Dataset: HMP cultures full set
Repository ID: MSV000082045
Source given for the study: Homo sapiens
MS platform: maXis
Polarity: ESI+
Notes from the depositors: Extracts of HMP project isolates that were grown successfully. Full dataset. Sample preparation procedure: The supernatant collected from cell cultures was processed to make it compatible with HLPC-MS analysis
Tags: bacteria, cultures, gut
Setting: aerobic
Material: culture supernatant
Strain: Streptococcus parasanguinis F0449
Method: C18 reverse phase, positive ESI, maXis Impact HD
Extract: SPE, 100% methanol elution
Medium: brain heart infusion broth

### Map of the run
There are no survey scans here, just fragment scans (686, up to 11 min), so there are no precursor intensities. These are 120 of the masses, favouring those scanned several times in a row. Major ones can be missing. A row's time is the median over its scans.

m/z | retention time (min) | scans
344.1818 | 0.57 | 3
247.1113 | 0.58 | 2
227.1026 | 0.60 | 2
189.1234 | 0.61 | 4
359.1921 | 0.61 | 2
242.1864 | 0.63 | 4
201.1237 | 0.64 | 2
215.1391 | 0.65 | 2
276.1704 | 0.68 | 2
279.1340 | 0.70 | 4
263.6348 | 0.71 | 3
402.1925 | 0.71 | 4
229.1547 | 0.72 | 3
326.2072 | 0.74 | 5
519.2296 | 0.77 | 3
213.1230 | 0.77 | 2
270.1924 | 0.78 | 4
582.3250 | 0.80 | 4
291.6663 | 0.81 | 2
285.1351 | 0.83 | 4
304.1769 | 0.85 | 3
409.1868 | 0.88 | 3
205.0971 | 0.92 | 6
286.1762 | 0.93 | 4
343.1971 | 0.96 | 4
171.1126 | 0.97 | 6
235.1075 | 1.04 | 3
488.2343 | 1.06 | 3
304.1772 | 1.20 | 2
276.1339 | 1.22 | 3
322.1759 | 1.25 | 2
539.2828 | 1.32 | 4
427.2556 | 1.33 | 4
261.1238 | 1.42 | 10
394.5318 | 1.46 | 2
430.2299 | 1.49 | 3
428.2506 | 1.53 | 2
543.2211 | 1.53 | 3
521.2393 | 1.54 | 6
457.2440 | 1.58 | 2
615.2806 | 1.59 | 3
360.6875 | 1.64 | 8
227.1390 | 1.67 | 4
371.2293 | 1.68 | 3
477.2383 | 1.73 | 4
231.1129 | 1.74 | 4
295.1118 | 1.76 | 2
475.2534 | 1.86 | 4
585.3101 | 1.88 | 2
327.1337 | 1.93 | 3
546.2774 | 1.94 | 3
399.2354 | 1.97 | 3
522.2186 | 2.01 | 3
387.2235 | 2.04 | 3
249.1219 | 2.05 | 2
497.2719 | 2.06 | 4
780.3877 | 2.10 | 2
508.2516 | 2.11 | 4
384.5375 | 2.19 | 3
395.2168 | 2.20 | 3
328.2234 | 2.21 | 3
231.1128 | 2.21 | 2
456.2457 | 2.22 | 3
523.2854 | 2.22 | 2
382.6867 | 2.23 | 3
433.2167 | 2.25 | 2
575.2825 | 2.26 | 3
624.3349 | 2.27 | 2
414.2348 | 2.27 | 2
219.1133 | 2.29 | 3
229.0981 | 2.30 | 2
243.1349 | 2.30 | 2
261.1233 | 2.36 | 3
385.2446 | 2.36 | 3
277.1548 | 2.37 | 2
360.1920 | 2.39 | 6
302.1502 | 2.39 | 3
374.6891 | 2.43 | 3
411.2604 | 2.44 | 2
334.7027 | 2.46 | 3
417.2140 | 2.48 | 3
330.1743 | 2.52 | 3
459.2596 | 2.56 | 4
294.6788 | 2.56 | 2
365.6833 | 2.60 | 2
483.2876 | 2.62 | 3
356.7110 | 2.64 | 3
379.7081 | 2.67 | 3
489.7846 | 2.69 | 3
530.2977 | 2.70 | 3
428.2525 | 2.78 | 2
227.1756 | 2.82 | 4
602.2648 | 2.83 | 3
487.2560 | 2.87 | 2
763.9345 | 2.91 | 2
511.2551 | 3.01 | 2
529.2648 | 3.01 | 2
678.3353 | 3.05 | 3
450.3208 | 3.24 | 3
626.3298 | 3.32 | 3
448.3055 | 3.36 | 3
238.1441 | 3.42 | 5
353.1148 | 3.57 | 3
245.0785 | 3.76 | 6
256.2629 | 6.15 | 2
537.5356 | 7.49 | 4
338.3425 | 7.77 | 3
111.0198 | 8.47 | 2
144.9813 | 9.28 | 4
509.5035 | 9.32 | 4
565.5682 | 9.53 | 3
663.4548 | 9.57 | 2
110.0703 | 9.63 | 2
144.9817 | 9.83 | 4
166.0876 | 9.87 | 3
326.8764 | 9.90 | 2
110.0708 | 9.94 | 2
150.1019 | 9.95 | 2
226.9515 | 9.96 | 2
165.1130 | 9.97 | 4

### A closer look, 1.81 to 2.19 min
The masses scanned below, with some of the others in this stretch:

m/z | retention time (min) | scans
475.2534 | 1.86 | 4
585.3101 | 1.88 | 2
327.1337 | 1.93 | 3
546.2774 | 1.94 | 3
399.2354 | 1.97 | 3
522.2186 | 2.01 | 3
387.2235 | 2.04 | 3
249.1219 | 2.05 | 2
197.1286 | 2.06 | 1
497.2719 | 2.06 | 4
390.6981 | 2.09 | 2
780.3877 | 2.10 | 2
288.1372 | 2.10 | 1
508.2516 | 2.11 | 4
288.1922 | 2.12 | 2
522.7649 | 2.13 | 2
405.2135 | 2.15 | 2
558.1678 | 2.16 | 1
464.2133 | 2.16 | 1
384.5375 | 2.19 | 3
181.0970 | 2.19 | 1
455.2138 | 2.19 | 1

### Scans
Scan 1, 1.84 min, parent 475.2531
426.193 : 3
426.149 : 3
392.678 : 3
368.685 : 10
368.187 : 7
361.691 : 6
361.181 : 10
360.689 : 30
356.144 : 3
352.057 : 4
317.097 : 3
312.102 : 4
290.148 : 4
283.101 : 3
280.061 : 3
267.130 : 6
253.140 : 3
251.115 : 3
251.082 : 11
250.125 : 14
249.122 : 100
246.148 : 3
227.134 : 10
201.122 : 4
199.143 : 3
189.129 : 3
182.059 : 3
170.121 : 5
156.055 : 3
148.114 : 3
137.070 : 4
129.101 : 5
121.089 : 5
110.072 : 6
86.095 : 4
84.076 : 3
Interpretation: Composition C22H36N4NaO6+; not identified further. This scan alone may not settle the call.

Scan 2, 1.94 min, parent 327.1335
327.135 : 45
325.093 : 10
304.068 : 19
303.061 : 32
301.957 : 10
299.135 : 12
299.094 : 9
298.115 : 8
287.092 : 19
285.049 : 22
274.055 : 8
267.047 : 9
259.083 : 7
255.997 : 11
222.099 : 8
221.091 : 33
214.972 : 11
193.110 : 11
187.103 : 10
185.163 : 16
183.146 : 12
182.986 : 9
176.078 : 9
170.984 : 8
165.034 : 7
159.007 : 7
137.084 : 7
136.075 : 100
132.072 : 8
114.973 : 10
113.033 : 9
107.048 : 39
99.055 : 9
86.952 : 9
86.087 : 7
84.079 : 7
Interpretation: Fragments: 221.091 C11H13N2O3+, 136.075 C8H10NO+, 107.048 C7H7O+. Ion C18H19N2O4+, likely [M+H]+ of C18H18N2O4; structure open.
Chance of each structure for C18H18N2O4 [M+H]+:
  0.49 O=C1NC(Cc2ccc(O)cc2)C(=O)NC1Cc1ccc(O)cc1
  0.07 1,4-bis(4-methoxyphenyl)piperazine-2,5-dione, COc1ccc(N2CC(=O)N(c3ccc(OC)cc3)CC2=O)cc1
  0.04 1,4-bis(3-methoxyphenyl)piperazine-2,5-dione, COc1cccc(N2CC(=O)N(c3cccc(OC)c3)CC2=O)c1
  0.03 3,6-bis[(3-hydroxyphenyl)methyl]piperazine-2,5-dione, O=C1NC(Cc2cccc(O)c2)C(=O)NC1Cc1cccc(O)c1
  0.37 not listed

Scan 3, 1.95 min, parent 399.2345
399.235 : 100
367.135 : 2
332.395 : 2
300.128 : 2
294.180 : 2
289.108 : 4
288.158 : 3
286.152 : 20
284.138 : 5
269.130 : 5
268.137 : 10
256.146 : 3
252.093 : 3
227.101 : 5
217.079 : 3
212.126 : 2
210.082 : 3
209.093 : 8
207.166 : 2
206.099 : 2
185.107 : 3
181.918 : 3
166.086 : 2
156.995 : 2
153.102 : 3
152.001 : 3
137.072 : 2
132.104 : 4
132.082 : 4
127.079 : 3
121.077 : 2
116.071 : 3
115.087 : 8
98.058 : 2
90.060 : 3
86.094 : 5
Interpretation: Ion C17H31N6O5+, likely [M+H]+ of C17H30N6O5; structure open. This scan alone may not settle the call.

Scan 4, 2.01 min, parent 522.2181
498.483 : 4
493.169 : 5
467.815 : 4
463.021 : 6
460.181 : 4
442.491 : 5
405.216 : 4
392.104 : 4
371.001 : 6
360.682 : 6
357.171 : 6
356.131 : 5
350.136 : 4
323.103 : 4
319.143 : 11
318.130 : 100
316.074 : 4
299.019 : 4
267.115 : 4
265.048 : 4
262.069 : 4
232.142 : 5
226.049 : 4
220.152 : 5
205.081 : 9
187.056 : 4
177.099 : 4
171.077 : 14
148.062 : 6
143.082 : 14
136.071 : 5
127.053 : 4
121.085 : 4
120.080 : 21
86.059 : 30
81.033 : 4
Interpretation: Ion C23H32N5O9+, likely [M+H]+ of C23H31N5O9; structure open. This scan alone may not settle the call.
Chance of each structure for C23H31N5O9 [M+H]+:
  0.18 NCC(=O)NC(Cc1ccccc1)C(=O)N1CC(O)CC1C(=O)NCC(=O)NC(CCC(=O)O)C(=O)O (in silico)
  0.82 not listed

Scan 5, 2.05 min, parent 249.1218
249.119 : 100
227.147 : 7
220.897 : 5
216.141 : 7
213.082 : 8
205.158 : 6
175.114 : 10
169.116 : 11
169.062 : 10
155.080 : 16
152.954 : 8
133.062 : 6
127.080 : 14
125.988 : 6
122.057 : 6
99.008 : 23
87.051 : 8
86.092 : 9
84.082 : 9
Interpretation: Composition C11H18N2NaO3+; not identified further. Another ion of the same compound would help confirm this.

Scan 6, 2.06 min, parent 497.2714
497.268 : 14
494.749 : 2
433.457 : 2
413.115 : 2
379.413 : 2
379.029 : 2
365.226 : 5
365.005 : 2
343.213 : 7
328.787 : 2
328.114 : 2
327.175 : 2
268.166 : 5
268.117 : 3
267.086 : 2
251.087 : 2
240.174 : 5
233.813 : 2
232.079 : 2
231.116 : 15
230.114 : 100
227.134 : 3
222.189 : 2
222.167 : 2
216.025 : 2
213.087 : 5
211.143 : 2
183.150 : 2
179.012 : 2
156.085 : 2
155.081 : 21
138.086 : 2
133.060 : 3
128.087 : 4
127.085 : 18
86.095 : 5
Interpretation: Assigned ions: 230.114 C9H16N3O4+, 155.081 C7H11N2O2+, 127.085 C6H11N2O+. [M+H]+ of C22H36N6O7; a weak lead is CCC(C)C(NC(=O)C1CCCN1C(=O)CN)C(=O)N1CCCC1C(=O)NC(CC(N)=O)C(=O)O or something close to it.

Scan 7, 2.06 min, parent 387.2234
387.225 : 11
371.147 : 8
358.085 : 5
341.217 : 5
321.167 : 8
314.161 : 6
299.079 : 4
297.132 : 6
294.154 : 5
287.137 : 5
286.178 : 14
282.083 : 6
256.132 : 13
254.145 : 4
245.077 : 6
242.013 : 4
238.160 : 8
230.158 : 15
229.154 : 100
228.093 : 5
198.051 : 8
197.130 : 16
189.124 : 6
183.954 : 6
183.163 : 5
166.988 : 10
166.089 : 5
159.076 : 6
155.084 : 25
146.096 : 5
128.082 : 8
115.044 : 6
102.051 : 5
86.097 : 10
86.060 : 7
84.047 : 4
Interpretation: Fragment formulas: 256.132 C16H18NO2+, 229.154 C11H21N2O3+, 128.082 C5H10N3O+, 86.097 C5H12N+. Tentative composition C17H31N4O6+.

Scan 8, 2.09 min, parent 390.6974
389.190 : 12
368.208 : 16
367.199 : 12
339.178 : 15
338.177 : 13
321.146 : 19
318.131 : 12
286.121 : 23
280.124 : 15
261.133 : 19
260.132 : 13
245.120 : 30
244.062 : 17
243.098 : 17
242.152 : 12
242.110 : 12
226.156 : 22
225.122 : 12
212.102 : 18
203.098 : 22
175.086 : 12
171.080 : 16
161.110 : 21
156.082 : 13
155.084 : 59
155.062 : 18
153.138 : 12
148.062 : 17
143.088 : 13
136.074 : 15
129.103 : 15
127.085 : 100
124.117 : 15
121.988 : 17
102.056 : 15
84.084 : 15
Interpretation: Small ions: 153.138 C9H17N2+, 129.103 C6H13N2O+.

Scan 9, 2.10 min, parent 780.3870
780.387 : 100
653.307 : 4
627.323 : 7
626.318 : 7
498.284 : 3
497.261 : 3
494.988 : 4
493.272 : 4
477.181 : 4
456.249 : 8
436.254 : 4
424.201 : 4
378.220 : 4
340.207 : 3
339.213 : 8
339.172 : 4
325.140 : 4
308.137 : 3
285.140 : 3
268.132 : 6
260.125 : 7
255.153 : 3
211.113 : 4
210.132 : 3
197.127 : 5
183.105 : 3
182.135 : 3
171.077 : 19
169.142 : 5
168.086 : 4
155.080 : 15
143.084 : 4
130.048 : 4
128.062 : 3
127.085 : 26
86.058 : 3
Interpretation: Ion C34H54N9O12+, likely [M+H]+ of C34H53N9O12; structure open. This scan alone may not settle the call.

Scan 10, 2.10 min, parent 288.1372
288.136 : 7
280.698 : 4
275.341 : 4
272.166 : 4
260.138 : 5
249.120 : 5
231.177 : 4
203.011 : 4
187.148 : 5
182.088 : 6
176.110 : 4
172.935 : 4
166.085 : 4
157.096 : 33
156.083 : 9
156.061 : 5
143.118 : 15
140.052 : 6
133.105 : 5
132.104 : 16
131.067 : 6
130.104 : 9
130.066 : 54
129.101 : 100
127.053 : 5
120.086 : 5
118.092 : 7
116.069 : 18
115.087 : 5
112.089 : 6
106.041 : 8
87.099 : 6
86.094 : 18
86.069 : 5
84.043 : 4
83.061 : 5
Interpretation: Small ions: 143.118 C7H15N2O+, 130.066 C9H8N+. Possible markers: 130.066 (indole methylene). Formula candidates: C12H22N3O3S+, score 0.14.

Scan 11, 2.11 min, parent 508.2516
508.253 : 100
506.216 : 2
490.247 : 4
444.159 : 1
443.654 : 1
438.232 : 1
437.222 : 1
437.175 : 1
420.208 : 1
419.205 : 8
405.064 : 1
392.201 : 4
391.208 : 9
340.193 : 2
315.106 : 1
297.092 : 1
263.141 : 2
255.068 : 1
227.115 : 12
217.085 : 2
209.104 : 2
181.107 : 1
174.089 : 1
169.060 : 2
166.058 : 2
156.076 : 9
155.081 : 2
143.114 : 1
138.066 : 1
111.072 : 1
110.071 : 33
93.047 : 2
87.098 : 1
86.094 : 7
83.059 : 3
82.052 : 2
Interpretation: Assigned ions: 392.201 C17H26N7O4+, 391.208 C18H27N6O4+, 340.193 C10H26N7O6+, 156.076 C6H10N3O2+, 110.071 C5H8N3+, 83.059 C4H7N2+. Ion C22H34N7O7+, likely [M+H]+ of C22H33N7O7; structure open. Likely class: Polypeptides.
Chance of each structure for C22H33N7O7 [M+H]+:
  0.07 CC(C)CC(NC(=O)CNC(=O)C1CCC(=O)N1)C(=O)NC(Cc1cnc[nH]1)C(=O)NC(C)C(=O)O (in silico)
  0.05 CCC(C)C(NC(=O)CNC(=O)C1CCC(=O)N1)C(=O)NC(Cc1cnc[nH]1)C(=O)NC(C)C(=O)O (in silico)
  0.88 not listed

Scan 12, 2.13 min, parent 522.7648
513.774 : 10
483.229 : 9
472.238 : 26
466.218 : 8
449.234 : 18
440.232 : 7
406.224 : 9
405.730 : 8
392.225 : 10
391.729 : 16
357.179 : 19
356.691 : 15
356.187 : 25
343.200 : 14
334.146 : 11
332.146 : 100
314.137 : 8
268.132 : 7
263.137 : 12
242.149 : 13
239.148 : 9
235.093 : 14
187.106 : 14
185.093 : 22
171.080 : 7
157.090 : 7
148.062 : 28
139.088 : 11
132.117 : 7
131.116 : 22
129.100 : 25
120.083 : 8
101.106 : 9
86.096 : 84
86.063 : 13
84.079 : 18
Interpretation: Small ions: 101.106 C5H13N2+, 86.096 C5H12N+. Possible markers: 86.096 (leucine or isoleucine immonium).

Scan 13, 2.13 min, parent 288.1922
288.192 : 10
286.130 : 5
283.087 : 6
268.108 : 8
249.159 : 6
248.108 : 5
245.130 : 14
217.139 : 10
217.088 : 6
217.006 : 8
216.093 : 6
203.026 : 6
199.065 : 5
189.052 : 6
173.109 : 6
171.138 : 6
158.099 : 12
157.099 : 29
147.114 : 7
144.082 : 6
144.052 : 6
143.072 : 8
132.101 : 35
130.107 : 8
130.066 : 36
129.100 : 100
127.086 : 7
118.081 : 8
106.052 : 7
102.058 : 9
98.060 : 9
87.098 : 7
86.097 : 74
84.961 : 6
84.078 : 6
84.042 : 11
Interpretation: Composition C13H26N3O4+; not identified further. This scan alone may not settle the call.

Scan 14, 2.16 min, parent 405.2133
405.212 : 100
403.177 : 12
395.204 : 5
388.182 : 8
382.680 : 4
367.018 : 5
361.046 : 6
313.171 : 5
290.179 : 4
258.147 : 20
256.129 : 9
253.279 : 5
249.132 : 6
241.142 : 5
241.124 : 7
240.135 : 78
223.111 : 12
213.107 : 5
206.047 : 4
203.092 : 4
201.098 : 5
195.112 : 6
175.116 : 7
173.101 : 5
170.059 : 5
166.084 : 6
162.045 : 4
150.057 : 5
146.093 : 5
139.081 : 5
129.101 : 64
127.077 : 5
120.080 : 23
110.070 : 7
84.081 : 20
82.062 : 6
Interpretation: Fragment formulas: 258.147 C16H20NO2+, 129.101 C6H13N2O+, 120.080 C8H10N+, 84.081 C5H10N+. Tentative composition C20H29N4O5+.

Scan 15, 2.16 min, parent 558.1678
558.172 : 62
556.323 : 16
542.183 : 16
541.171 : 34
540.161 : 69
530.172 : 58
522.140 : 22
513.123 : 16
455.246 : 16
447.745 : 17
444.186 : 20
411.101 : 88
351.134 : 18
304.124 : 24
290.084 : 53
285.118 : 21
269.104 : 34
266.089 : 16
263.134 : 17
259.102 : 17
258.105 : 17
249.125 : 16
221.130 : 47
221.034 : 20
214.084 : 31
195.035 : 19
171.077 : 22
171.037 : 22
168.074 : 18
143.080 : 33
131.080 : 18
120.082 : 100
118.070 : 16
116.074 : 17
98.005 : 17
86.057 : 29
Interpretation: Losses from the precursor: CO to 530.172. Composition C22H32N5O8S2+; not identified further. This scan alone may not settle the call.

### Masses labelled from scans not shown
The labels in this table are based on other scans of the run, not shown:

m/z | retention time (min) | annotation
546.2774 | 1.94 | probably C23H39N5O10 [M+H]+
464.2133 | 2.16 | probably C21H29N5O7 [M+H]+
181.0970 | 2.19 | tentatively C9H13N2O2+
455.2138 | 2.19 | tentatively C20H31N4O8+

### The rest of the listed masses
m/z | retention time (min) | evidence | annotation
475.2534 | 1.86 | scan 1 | probably C22H36N4NaO6+
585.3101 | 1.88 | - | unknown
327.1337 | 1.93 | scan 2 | probably C18H18N2O4 [M+H]+
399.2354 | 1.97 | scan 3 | probably C17H30N6O5 [M+H]+
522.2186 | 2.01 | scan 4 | probably C23H31N5O9 [M+H]+
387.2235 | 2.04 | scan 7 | tentatively C17H31N4O6+
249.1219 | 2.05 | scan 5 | probably C11H18N2NaO3+
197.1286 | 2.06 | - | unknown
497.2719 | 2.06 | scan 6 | tentatively CCC(C)C(NC(=O)C1CCCN1C(=O)CN)C(=O)N1CCCC1C(=O)NC(CC(N)=O)C(=O)O or an isomer, C22H36N6O7 [M+H]+
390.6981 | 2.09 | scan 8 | unknown
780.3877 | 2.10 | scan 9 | probably C34H53N9O12 [M+H]+
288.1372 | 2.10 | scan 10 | unknown
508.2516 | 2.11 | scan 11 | probably C22H33N7O7 [M+H]+
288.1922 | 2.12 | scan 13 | probably C13H26N3O4+
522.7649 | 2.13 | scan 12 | unknown
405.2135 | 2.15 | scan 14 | tentatively C20H29N4O5+
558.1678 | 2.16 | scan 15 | probably C22H32N5O8S2+
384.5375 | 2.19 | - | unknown